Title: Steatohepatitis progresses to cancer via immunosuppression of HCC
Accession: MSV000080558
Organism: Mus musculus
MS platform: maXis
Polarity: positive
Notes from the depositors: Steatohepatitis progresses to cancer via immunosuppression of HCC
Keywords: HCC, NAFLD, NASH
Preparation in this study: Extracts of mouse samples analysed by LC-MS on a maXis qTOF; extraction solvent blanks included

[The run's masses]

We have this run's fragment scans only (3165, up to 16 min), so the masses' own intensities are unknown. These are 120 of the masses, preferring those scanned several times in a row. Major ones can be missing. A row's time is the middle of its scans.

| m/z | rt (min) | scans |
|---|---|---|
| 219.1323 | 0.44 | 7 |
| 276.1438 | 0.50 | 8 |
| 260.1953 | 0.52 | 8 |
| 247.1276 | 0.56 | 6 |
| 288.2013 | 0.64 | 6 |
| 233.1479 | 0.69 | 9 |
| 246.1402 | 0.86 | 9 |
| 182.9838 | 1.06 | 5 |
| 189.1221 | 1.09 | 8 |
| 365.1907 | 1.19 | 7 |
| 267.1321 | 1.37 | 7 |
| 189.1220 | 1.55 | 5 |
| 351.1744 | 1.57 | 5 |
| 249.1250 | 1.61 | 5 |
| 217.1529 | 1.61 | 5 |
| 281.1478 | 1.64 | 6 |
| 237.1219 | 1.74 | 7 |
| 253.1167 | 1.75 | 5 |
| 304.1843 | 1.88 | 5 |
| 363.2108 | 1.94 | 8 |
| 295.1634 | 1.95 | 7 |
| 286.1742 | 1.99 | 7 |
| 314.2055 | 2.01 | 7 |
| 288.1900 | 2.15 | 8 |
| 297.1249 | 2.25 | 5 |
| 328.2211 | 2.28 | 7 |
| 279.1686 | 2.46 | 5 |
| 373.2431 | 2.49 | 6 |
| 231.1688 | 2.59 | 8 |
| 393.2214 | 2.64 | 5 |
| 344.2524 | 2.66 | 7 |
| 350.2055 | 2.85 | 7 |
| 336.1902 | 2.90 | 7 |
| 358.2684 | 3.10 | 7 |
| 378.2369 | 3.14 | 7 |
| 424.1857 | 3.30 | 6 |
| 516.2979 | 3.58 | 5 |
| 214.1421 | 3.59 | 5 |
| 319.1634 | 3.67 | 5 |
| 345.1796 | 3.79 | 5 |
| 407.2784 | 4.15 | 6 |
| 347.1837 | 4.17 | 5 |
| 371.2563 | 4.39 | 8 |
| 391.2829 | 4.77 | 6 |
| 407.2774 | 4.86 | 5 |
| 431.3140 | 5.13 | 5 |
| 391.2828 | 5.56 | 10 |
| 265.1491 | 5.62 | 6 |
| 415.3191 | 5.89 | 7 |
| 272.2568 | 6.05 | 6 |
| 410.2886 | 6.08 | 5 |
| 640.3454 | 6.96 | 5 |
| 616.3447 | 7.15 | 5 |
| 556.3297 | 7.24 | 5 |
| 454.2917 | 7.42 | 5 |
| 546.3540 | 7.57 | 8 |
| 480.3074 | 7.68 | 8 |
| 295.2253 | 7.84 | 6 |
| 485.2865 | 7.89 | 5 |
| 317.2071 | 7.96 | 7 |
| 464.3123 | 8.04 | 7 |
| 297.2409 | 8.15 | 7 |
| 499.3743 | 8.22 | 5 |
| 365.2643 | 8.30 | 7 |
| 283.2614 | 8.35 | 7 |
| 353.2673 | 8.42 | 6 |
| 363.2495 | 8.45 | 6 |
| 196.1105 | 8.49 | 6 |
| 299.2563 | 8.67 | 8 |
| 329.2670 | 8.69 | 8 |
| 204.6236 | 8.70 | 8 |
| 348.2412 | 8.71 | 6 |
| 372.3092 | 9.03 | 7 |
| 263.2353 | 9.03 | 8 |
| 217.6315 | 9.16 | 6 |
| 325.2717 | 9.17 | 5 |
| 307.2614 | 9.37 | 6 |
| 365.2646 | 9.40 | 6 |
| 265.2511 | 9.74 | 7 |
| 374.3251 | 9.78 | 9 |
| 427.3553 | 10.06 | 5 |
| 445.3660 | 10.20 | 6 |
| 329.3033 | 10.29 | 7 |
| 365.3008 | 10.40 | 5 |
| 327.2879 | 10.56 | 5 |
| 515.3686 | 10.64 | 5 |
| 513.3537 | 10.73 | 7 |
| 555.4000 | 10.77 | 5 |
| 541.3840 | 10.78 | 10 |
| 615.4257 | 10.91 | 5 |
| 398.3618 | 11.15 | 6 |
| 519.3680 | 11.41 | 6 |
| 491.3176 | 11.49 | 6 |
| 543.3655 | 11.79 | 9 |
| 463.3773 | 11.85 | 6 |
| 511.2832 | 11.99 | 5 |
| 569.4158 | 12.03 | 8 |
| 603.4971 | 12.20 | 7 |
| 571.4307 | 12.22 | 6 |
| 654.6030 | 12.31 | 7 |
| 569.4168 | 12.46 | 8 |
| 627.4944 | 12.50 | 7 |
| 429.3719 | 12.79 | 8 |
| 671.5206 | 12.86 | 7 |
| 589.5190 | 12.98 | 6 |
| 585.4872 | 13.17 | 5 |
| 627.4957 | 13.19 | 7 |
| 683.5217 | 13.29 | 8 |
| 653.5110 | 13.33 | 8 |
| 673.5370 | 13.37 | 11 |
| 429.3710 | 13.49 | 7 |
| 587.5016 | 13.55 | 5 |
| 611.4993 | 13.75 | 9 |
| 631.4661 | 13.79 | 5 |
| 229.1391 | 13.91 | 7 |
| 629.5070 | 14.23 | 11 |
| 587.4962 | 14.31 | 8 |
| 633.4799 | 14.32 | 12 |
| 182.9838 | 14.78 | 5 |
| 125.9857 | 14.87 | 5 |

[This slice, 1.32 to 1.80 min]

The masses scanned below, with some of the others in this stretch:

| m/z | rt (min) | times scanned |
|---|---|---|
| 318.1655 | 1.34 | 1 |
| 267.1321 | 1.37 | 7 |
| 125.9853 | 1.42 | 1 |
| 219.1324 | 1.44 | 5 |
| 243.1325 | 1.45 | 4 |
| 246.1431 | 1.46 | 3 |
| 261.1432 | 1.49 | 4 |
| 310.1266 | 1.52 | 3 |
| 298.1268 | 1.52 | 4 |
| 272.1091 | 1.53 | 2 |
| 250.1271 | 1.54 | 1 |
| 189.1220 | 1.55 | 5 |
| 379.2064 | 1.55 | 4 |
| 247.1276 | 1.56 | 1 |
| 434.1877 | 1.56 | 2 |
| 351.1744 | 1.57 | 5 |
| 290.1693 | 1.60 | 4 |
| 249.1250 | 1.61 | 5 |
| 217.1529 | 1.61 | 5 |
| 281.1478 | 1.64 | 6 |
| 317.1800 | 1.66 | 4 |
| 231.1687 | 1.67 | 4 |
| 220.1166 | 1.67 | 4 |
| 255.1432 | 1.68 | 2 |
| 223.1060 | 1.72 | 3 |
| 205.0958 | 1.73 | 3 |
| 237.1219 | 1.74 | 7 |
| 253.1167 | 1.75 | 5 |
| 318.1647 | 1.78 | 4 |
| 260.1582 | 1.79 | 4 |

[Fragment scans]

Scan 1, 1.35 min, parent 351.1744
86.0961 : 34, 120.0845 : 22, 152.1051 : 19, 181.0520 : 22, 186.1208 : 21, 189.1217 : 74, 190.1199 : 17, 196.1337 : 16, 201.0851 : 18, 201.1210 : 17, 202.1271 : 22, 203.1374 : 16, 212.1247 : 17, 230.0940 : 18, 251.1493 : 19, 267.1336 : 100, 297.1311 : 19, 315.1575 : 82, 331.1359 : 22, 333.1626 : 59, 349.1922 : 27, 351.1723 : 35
Best ion formula, uncertain: C14H27N2O8+. A better scan would help confirm this.
Annotated peaks: 86.0961 C5H12N+; 181.0520 C12H7NO+•; 189.1217 C8H17N2O3+; 196.1337 C11H18NO2+; 201.0851 C8H13N2O4+; 201.1210 C9H17N2O3+; 203.1374 C9H19N2O3+; 251.1493 C11H23O6+; 267.1336 C13H19N2O4+; 333.1626 C14H25N2O7+; 351.1723 C14H27N2O8+ precursor

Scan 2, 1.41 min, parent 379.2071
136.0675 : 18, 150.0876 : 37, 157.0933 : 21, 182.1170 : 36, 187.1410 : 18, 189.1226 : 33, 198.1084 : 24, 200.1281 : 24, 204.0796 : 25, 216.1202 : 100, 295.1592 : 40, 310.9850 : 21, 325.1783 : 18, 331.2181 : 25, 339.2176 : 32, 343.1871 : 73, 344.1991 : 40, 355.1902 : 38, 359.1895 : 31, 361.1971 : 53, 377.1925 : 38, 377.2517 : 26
Mass differences fit H2O to 361.1971, 2 H2O to 343.1871.

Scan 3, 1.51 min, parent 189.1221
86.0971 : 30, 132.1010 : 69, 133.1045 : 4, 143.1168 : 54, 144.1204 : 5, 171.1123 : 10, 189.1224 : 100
The ion is C8H17N2O3+. Likely class: Carboxylic acids and derivatives.
Annotated peaks: 86.0971 C5H12N+; 132.1010 C6H14NO2+; 143.1168 C7H15N2O+; 171.1123 C8H15N2O2+; 189.1224 C8H17N2O3+ precursor

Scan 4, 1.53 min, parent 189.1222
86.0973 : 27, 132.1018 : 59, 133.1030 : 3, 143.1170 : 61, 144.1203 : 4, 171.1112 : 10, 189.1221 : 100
The ion is C8H17N2O3+. Likely class: Carboxylic acids and derivatives.
Annotated peaks: 132.1018 C6H14NO2+; 143.1170 C7H15N2O+; 171.1112 C8H15N2O2+; 189.1221 C8H17N2O3+ precursor

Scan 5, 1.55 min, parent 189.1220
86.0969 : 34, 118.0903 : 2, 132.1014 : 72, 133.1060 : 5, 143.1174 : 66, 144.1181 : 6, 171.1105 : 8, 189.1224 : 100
The ion is C8H17N2O3+. Likely class: Carboxylic acids and derivatives.
Annotated peaks: 86.0969 C5H12N+; 132.1014 C6H14NO2+; 143.1174 C7H15N2O+; 189.1224 C8H17N2O3+ precursor

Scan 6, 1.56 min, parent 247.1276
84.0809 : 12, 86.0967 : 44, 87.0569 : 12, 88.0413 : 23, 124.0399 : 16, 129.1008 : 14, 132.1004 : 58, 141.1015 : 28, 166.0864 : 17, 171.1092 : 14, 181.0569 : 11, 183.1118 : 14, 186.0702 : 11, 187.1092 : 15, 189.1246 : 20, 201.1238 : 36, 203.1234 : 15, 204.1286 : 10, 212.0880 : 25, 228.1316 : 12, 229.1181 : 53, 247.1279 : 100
Formula C10H18N2O5, ion [M+H]+. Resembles aspartylleucine (CC(C)CC(NC(=O)C(N)CC(=O)O)C(=O)O) but not peak for peak; possibly an isomer. (Organic acids and derivatives > Carboxylic acids and derivatives).
Annotated peaks: 84.0809 C5H10N+; 86.0967 C5H12N+; 124.0399 C6H6NO2+; 129.1008 C6H13N2O+; 132.1004 C6H14NO2+; 141.1015 C7H13N2O+; 166.0864 C9H12NO2+; 183.1118 C9H15N2O2+; 201.1238 C9H17N2O3+; 229.1181 C10H17N2O4+; 247.1279 C10H19N2O5+ precursor

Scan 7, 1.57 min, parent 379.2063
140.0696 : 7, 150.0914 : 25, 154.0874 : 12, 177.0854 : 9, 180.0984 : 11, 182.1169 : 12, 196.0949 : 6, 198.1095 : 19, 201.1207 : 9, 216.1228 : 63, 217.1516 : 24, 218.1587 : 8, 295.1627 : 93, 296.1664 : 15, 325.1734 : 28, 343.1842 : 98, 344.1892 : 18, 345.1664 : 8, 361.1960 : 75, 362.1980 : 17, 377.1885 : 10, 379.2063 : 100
Ion C16H31N2O8+, likely [M+H]+ of C16H30N2O8; structure open. Likely class: Carboxylic acids and derivatives.
Possible structures for C16H30N2O8 [M+H]+ (probability): CC(C)C(NC(=O)C(NCC(=O)C(O)C(O)C(O)CO)C(C)C)C(=O)O (in silico) 15%; CC(C)C(NC(=O)C(NCC1(O)OCC(O)C(O)C1O)C(C)C)C(=O)O (in silico) 4%; none of these 81%
Annotated peaks: 140.0696 C7H10NO2+; 150.0914 C9H12NO+; 177.0854 C6H13N2O4+; 182.1169 C10H16NO2+; 196.0949 C10H14NO3+; 216.1228 C10H18NO4+; 295.1627 C15H23N2O4+; 325.1734 C16H25N2O5+; 343.1842 C16H27N2O6+; 345.1664 C15H25N2O7+; 361.1960 C16H29N2O7+; 379.2063 C16H31N2O8+ precursor

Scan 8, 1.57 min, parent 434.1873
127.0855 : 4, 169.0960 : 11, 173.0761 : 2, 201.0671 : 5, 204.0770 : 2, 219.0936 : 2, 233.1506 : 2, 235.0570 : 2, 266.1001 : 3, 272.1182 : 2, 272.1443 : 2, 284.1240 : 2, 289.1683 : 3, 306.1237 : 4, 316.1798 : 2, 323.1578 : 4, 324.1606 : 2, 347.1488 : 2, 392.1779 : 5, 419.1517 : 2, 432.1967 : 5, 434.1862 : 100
Ion C17H32N5O4S2+, likely [M+H]+ of C17H31N5O4S2; structure open. A better scan would help confirm this.
Annotated peaks: 127.0855 C6H11N2O+; 169.0960 C8H13N2O2+; 219.0936 C12H15N2S+; 233.1506 C13H19N3O+•; 284.1240 C13H22N3S2+; 289.1683 C12H25N4O2S+; 316.1798 C13H26N5O2S+; 392.1779 C15H30N5O3S2+; 434.1862 C17H32N5O4S2+ precursor

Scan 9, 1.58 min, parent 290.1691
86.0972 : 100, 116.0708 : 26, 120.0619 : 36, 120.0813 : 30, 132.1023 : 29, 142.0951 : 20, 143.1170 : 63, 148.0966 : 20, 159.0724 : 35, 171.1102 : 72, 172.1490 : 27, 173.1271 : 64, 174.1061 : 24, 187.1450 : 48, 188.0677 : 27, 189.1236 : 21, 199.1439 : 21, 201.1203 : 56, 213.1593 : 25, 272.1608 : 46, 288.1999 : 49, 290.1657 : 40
Best ion formula, uncertain: C12H24N3O5+.

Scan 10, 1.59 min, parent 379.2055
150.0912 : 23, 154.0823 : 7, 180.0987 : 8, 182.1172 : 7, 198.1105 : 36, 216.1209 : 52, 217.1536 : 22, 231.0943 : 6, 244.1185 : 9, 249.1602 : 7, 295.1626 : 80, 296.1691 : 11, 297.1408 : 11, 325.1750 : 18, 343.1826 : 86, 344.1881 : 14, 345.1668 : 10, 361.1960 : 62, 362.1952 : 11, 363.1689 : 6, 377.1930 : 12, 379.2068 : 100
Ion C16H31N2O8+, likely [M+H]+ of C16H30N2O8; structure open. Likely class: Carboxylic acids and derivatives.
Possible structures for C16H30N2O8 [M+H]+ (probability): CC(C)C(NC(=O)C(NCC(=O)C(O)C(O)C(O)CO)C(C)C)C(=O)O (in silico) 15%; CC(C)C(NC(=O)C(NCC1(O)OCC(O)C(O)C1O)C(C)C)C(=O)O (in silico) 4%; none of these 81%
Annotated peaks: 150.0912 C9H12NO+; 182.1172 C10H16NO2+; 198.1105 C10H16NO3+; 216.1209 C10H18NO4+; 217.1536 C10H21N2O3+; 244.1185 C11H18NO5+; 249.1602 C14H21N2O2+; 295.1626 C15H23N2O4+; 296.1691 C12H26NO7+; 325.1750 C16H25N2O5+; 343.1826 C16H27N2O6+; 345.1668 C15H25N2O7+; 361.1960 C16H29N2O7+; 379.2068 C16H31N2O8+ precursor

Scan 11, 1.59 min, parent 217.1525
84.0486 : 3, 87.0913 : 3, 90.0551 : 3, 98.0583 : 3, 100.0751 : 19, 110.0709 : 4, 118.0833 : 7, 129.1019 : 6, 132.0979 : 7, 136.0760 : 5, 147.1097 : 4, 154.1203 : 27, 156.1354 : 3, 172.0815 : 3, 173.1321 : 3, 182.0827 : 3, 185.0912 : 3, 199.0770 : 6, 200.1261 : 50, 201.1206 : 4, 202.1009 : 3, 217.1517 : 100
Mass differences fit NH3 to 200.1261. Low-mass fragments fit 87.0913 C4H11N2+.

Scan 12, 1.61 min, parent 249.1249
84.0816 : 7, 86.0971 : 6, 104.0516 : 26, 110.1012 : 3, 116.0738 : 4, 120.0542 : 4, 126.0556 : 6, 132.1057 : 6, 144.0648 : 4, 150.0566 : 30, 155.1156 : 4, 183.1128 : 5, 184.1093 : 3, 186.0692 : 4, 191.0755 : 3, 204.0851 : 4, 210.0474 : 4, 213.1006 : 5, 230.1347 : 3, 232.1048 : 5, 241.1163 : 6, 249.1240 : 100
[M+H]+ of C10H20N2O3S; a weak lead is met-val, CSCCC(N)C(=O)NC(C(=O)O)C(C)C or something close to it. A better scan would help confirm this.
Possible structures for C10H20N2O3S [M+H]+ (probability): met-val, CSCCC(N)C(=O)NC(C(=O)O)C(C)C 32%; none of these 68%
Annotated peaks: 84.0816 C5H10N+; 86.0971 C5H12N+; 104.0516 C4H10NS+; 126.0556 C6H8NO2+; 144.0648 C6H10NO3+; 150.0566 C5H12NO2S+; 183.1128 C9H15N2O2+; 249.1240 C10H21N2O3S+ precursor

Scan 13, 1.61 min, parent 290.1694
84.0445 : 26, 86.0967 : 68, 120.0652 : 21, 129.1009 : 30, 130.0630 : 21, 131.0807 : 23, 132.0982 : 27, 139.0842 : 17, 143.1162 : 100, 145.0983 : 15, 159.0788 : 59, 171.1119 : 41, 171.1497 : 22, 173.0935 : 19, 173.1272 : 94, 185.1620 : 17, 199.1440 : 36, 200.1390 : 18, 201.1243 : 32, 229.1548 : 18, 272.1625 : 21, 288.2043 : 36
Ion C12H24N3O5+, likely [M+H]+ of C12H23N3O5; structure open.
Possible structures for C12H23N3O5 [M+H]+ (probability): Leu-Gly-Thr, CC(C)CC(N)C(=O)NCC(=O)NC(C(=O)O)C(C)O 7%; Gly-Ile-Thr, CCC(C)C(NC(=O)CN)C(=O)NC(C(=O)O)C(C)O 4%; none of these 89%
Annotated peaks: 84.0445 C4H6NO+; 86.0967 C5H12N+; 120.0652 C4H10NO3+; 129.1009 C6H13N2O+; 131.0807 C5H11N2O2+; 143.1162 C7H15N2O+; 159.0788 C11H11O+; 171.1119 C8H15N2O2+; 171.1497 C9H19N2O+; 173.0935 C10H11N3+•; 173.1272 C8H17N2O2+; 199.1440 C10H19N2O2+; 200.1390 C9H18N3O2+; 201.1243 C12H15N3+•; 229.1548 C11H21N2O3+

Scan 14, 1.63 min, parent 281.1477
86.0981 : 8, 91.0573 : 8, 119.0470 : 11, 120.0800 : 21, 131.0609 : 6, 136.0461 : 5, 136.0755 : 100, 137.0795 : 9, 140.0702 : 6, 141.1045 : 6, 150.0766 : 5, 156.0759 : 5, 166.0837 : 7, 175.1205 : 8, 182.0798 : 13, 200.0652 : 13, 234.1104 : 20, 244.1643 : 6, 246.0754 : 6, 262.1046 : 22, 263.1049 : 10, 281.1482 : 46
Ion C14H21N2O4+, likely [M+H]+ of C14H20N2O4; structure open. Likely class: Carboxylic acids and derivatives.
Annotated peaks: 120.0800 C8H10N+; 131.0609 C8H7N2+; 136.0755 C8H10NO+; 140.0702 C7H10NO2+; 150.0766 C5H12NO4+; 182.0798 C9H12NO3+; 234.1104 C13H16NO3+; 281.1482 C14H21N2O4+ precursor

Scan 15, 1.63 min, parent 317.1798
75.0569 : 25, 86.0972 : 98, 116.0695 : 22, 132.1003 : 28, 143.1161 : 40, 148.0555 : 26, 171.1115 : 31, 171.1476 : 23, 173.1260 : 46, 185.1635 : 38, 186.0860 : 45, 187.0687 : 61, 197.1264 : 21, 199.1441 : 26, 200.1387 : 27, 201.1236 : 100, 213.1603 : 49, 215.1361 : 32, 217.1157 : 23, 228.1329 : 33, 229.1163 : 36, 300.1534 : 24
Best ion formula, uncertain: C13H25N4O5+.
Annotated peaks: 86.0972 C5H12N+; 116.0695 C5H10NO2+; 143.1161 C7H15N2O+; 171.1115 C8H15N2O2+; 171.1476 C9H19N2O+; 185.1635 C10H21N2O+; 186.0860 C7H12N3O3+; 197.1264 C10H17N2O2+; 199.1441 C10H19N2O2+; 200.1387 C9H18N3O2+; 201.1236 C9H17N2O3+; 213.1603 C11H21N2O2+; 217.1157 C9H17N2O4+; 228.1329 C10H18N3O3+; 229.1163 C10H17N2O4+; 300.1534 C13H22N3O5+

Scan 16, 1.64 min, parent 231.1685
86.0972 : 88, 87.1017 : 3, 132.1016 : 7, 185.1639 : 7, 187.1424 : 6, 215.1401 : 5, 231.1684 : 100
[M+H]+, C11H22N2O3, CCC(C)C(N)C(=O)NC(C(=O)O)C(C)C, H-Ile-Val-OH [level 2] Alternative with the same formula: CCCCNCC(=O)NC(C(=O)O)C(C)C.
Annotated peaks: 86.0972 C5H12N+; 185.1639 C10H21N2O+; 187.1424 C9H19N2O2+; 231.1684 C11H23N2O3+ precursor

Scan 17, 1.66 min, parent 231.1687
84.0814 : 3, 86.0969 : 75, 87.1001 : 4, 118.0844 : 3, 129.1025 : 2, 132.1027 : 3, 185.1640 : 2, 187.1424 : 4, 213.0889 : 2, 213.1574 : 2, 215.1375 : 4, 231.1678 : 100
Formula C11H22N2O3, ion [M+H]+. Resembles H-Ile-Val-OH (CCC(C)C(N)C(=O)NC(C(=O)O)C(C)C) but not peak for peak; possibly an isomer. The isomer CCCCNCC(=O)NC(C(=O)O)C(C)C fits about as well.
Annotated peaks: 86.0969 C5H12N+; 185.1640 C10H21N2O+; 187.1424 C9H19N2O2+; 213.1574 C11H21N2O2+; 231.1678 C11H23N2O3+ precursor

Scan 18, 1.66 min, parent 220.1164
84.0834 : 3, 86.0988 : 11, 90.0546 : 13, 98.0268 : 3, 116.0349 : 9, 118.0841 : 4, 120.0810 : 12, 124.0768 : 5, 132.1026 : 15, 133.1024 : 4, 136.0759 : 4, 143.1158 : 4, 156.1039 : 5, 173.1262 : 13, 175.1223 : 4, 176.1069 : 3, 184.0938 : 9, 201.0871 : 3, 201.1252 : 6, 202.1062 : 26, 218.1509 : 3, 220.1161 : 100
Ion C9H18NO5+, likely [M+H]+ of C9H17NO5; structure open.

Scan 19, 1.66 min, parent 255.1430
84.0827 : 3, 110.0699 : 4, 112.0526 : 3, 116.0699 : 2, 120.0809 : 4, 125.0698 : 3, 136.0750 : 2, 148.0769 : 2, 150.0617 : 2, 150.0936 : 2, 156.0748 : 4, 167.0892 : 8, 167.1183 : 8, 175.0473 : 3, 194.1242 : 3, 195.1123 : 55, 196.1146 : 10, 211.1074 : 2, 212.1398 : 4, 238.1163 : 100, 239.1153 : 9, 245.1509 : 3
Ion C11H19N4O3+, likely [M+H]+ of C11H18N4O3; structure open.
Possible structures for C11H18N4O3 [M+H]+ (probability): NC(=O)NCCCC1NC(=O)C2CCCN2C1=O (in silico) 22%; none of these 78%
Annotated peaks: 120.0809 C8H10N+; 167.1183 C9H15N2O+; 195.1123 C10H15N2O2+; 238.1163 C11H16N3O3+

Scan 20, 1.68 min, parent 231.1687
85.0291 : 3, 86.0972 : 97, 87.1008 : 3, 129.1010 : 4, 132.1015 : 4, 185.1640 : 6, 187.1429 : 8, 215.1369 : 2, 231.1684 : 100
Level 2: H-Ile-Val-OH | C11H22N2O3 | [M+H]+ | C(C)(CC)C(N)C(=O)NC(C(=O)O)C(C)C Could also be CCCCNCC(=O)NC(C(=O)O)C(C)C. Compound class: Organic acids and derivatives / Carboxylic acids and derivatives.
Annotated peaks: 85.0291 C4H5O2+; 86.0972 C5H12N+; 185.1640 C10H21N2O+; 187.1429 C9H19N2O2+; 231.1684 C11H23N2O3+ precursor

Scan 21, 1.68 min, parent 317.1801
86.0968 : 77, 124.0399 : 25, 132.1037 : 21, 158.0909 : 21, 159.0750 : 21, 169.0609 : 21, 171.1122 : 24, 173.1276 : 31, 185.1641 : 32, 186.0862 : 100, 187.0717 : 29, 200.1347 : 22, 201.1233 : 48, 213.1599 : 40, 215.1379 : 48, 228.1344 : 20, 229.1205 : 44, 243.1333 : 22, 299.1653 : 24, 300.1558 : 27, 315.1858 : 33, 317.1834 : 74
Ion C13H25N4O5+, likely [M+H]+ of C13H24N4O5; structure open.
Possible structures for C13H24N4O5 [M+H]+ (probability): Leu-Asn-Ala, CC(C)CC(N)C(=O)NC(CC(N)=O)C(=O)NC(C)C(=O)O 5%; Ala-Asn-Ile, CCC(C)C(NC(=O)C(CC(N)=O)NC(=O)C(C)N)C(=O)O 4%; Gly-Gln-Leu, CC(C)CC(NC(=O)C(CCC(N)=O)NC(=O)CN)C(=O)O 3%; none of these 88%
Annotated peaks: 86.0968 C5H12N+; 124.0399 C6H6NO2+; 158.0909 C6H12N3O2+; 159.0750 C6H11N2O3+; 169.0609 C7H9N2O3+; 171.1122 C8H15N2O2+; 173.1276 C8H17N2O2+; 185.1641 C10H21N2O+; 186.0862 C7H12N3O3+; 187.0717 C7H11N2O4+; 201.1233 C9H17N2O3+; 213.1599 C11H21N2O2+; 215.1379 C10H19N2O3+; 229.1205 C13H15N3O+•; 243.1333 C11H19N2O4+; 300.1558 C13H22N3O5+; 317.1834 C13H25N4O5+ precursor

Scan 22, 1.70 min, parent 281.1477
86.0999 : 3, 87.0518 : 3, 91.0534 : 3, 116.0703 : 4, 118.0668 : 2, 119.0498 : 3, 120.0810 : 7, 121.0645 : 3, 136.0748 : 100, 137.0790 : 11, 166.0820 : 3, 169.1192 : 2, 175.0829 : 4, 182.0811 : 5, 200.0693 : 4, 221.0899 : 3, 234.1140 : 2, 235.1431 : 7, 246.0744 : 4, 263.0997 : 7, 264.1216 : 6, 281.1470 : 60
Tentative: Tyrosyl-Valine (C14H20N2O4, [M+H]+), c1cc(CC(N)C(=O)NC(C(=O)O)C(C)C)ccc1O, or a close isomer.
Annotated peaks: 91.0534 C7H7+; 116.0703 C5H10NO2+; 119.0498 C8H7O+; 120.0810 C8H10N+; 121.0645 C8H9O+; 136.0748 C8H10NO+; 235.1431 C13H19N2O2+; 264.1216 C14H18NO4+; 281.1470 C14H21N2O4+ precursor

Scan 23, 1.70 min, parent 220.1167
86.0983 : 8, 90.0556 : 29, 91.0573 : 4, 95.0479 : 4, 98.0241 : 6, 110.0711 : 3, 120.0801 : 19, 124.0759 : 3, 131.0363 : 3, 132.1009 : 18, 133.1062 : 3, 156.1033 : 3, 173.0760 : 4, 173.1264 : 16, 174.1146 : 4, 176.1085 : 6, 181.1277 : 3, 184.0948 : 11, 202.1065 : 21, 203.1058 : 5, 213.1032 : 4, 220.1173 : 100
The ion is C9H18NO5+.
Possible structures for C9H17NO5 [M+H]+ (probability): pantothenic acid, CC(C)(CO)C(O)C(=O)NCCC(=O)O 26%; 2-[(2,4-dihydroxy-3-methylpentanoyl)amino]propanoic acid, CC(NC(=O)C(O)C(C)C(C)O)C(=O)O 4%; none of these 70%
Annotated peaks: 90.0556 C3H8NO2+; 95.0479 C6H7O+; 98.0241 C4H4NO2+; 120.0801 C8H10N+; 124.0759 C7H10NO+; 132.1009 C6H14NO2+; 184.0948 C9H14NO3+; 202.1065 C9H16NO4+; 220.1173 C9H18NO5+ precursor

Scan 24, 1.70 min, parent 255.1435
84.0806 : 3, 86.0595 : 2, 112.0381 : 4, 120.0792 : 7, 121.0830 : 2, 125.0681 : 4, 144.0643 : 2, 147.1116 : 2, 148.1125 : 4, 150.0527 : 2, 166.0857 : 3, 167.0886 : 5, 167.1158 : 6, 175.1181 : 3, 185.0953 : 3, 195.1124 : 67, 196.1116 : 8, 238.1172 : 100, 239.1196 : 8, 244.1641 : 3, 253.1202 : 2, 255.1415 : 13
Ion C11H19N4O3+, likely [M+H]+ of C11H18N4O3; structure open.
Possible structures for C11H18N4O3 [M+H]+ (probability): NC(=O)NCCCC1NC(=O)C2CCCN2C1=O (in silico) 22%; none of these 78%
Annotated peaks: 120.0792 C8H10N+; 195.1124 C10H15N2O2+; 238.1172 C11H16N3O3+; 255.1415 C11H19N4O3+ precursor

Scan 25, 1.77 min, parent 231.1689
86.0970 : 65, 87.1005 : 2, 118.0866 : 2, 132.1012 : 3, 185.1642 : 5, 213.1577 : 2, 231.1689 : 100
The ion is C11H23N2O3+. Likely class: Carboxylic acids and derivatives.
Annotated peaks: 86.0970 C5H12N+; 132.1012 C6H14NO2+; 185.1642 C10H21N2O+; 231.1689 C11H23N2O3+ precursor

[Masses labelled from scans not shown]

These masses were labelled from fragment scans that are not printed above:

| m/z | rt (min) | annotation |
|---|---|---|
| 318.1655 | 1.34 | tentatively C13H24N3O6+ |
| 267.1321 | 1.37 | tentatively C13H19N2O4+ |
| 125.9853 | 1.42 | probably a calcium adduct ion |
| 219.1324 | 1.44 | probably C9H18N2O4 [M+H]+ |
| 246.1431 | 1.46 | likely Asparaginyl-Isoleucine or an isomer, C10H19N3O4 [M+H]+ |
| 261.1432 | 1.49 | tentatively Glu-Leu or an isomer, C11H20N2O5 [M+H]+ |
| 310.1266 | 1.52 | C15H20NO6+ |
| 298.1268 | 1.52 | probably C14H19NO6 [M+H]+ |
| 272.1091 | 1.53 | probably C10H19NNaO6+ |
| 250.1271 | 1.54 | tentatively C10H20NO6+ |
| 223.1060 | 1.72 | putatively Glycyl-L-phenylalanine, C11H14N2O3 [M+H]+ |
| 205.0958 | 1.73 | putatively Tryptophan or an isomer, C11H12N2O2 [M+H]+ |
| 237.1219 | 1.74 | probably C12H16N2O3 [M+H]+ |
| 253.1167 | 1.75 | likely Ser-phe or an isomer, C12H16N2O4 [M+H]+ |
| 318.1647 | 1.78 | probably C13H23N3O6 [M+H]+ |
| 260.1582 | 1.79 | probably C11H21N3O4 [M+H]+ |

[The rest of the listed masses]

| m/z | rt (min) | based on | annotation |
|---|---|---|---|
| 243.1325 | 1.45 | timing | probably [M+H-H2O]+ of the molecule that gives 261.1432 (tentatively Glu-Leu or an isomer) |
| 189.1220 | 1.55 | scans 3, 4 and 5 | C8H17N2O3+ |
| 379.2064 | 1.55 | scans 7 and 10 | probably C16H30N2O8 [M+H]+ |
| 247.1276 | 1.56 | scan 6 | tentatively aspartylleucine or an isomer, C10H18N2O5 [M+H]+ |
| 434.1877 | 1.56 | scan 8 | probably C17H31N5O4S2 [M+H]+ |
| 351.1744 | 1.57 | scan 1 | tentatively C14H27N2O8+ |
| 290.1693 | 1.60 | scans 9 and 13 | probably C12H23N3O5 [M+H]+ |
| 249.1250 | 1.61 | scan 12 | tentatively met-val or an isomer, C10H20N2O3S [M+H]+ |
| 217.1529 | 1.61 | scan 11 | unlabelled |
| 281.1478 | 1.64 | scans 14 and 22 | tentatively Tyrosyl-Valine or an isomer, C14H20N2O4 [M+H]+ |
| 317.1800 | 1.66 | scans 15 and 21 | probably C13H24N4O5 [M+H]+ |
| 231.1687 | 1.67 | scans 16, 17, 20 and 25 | putatively H-Ile-Val-OH or an isomer, C11H22N2O3 [M+H]+ |
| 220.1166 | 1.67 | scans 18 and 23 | probably C9H17NO5 [M+H]+ |
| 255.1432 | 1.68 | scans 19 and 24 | probably C11H18N4O3 [M+H]+ |

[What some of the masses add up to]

- At 1.49 min, 2 masses probably come from one molecule, tentatively Glu-Leu or an isomer (C11H20N2O5): 261.1432 [M+H]+ and 243.1325 [M+H-H2O]+.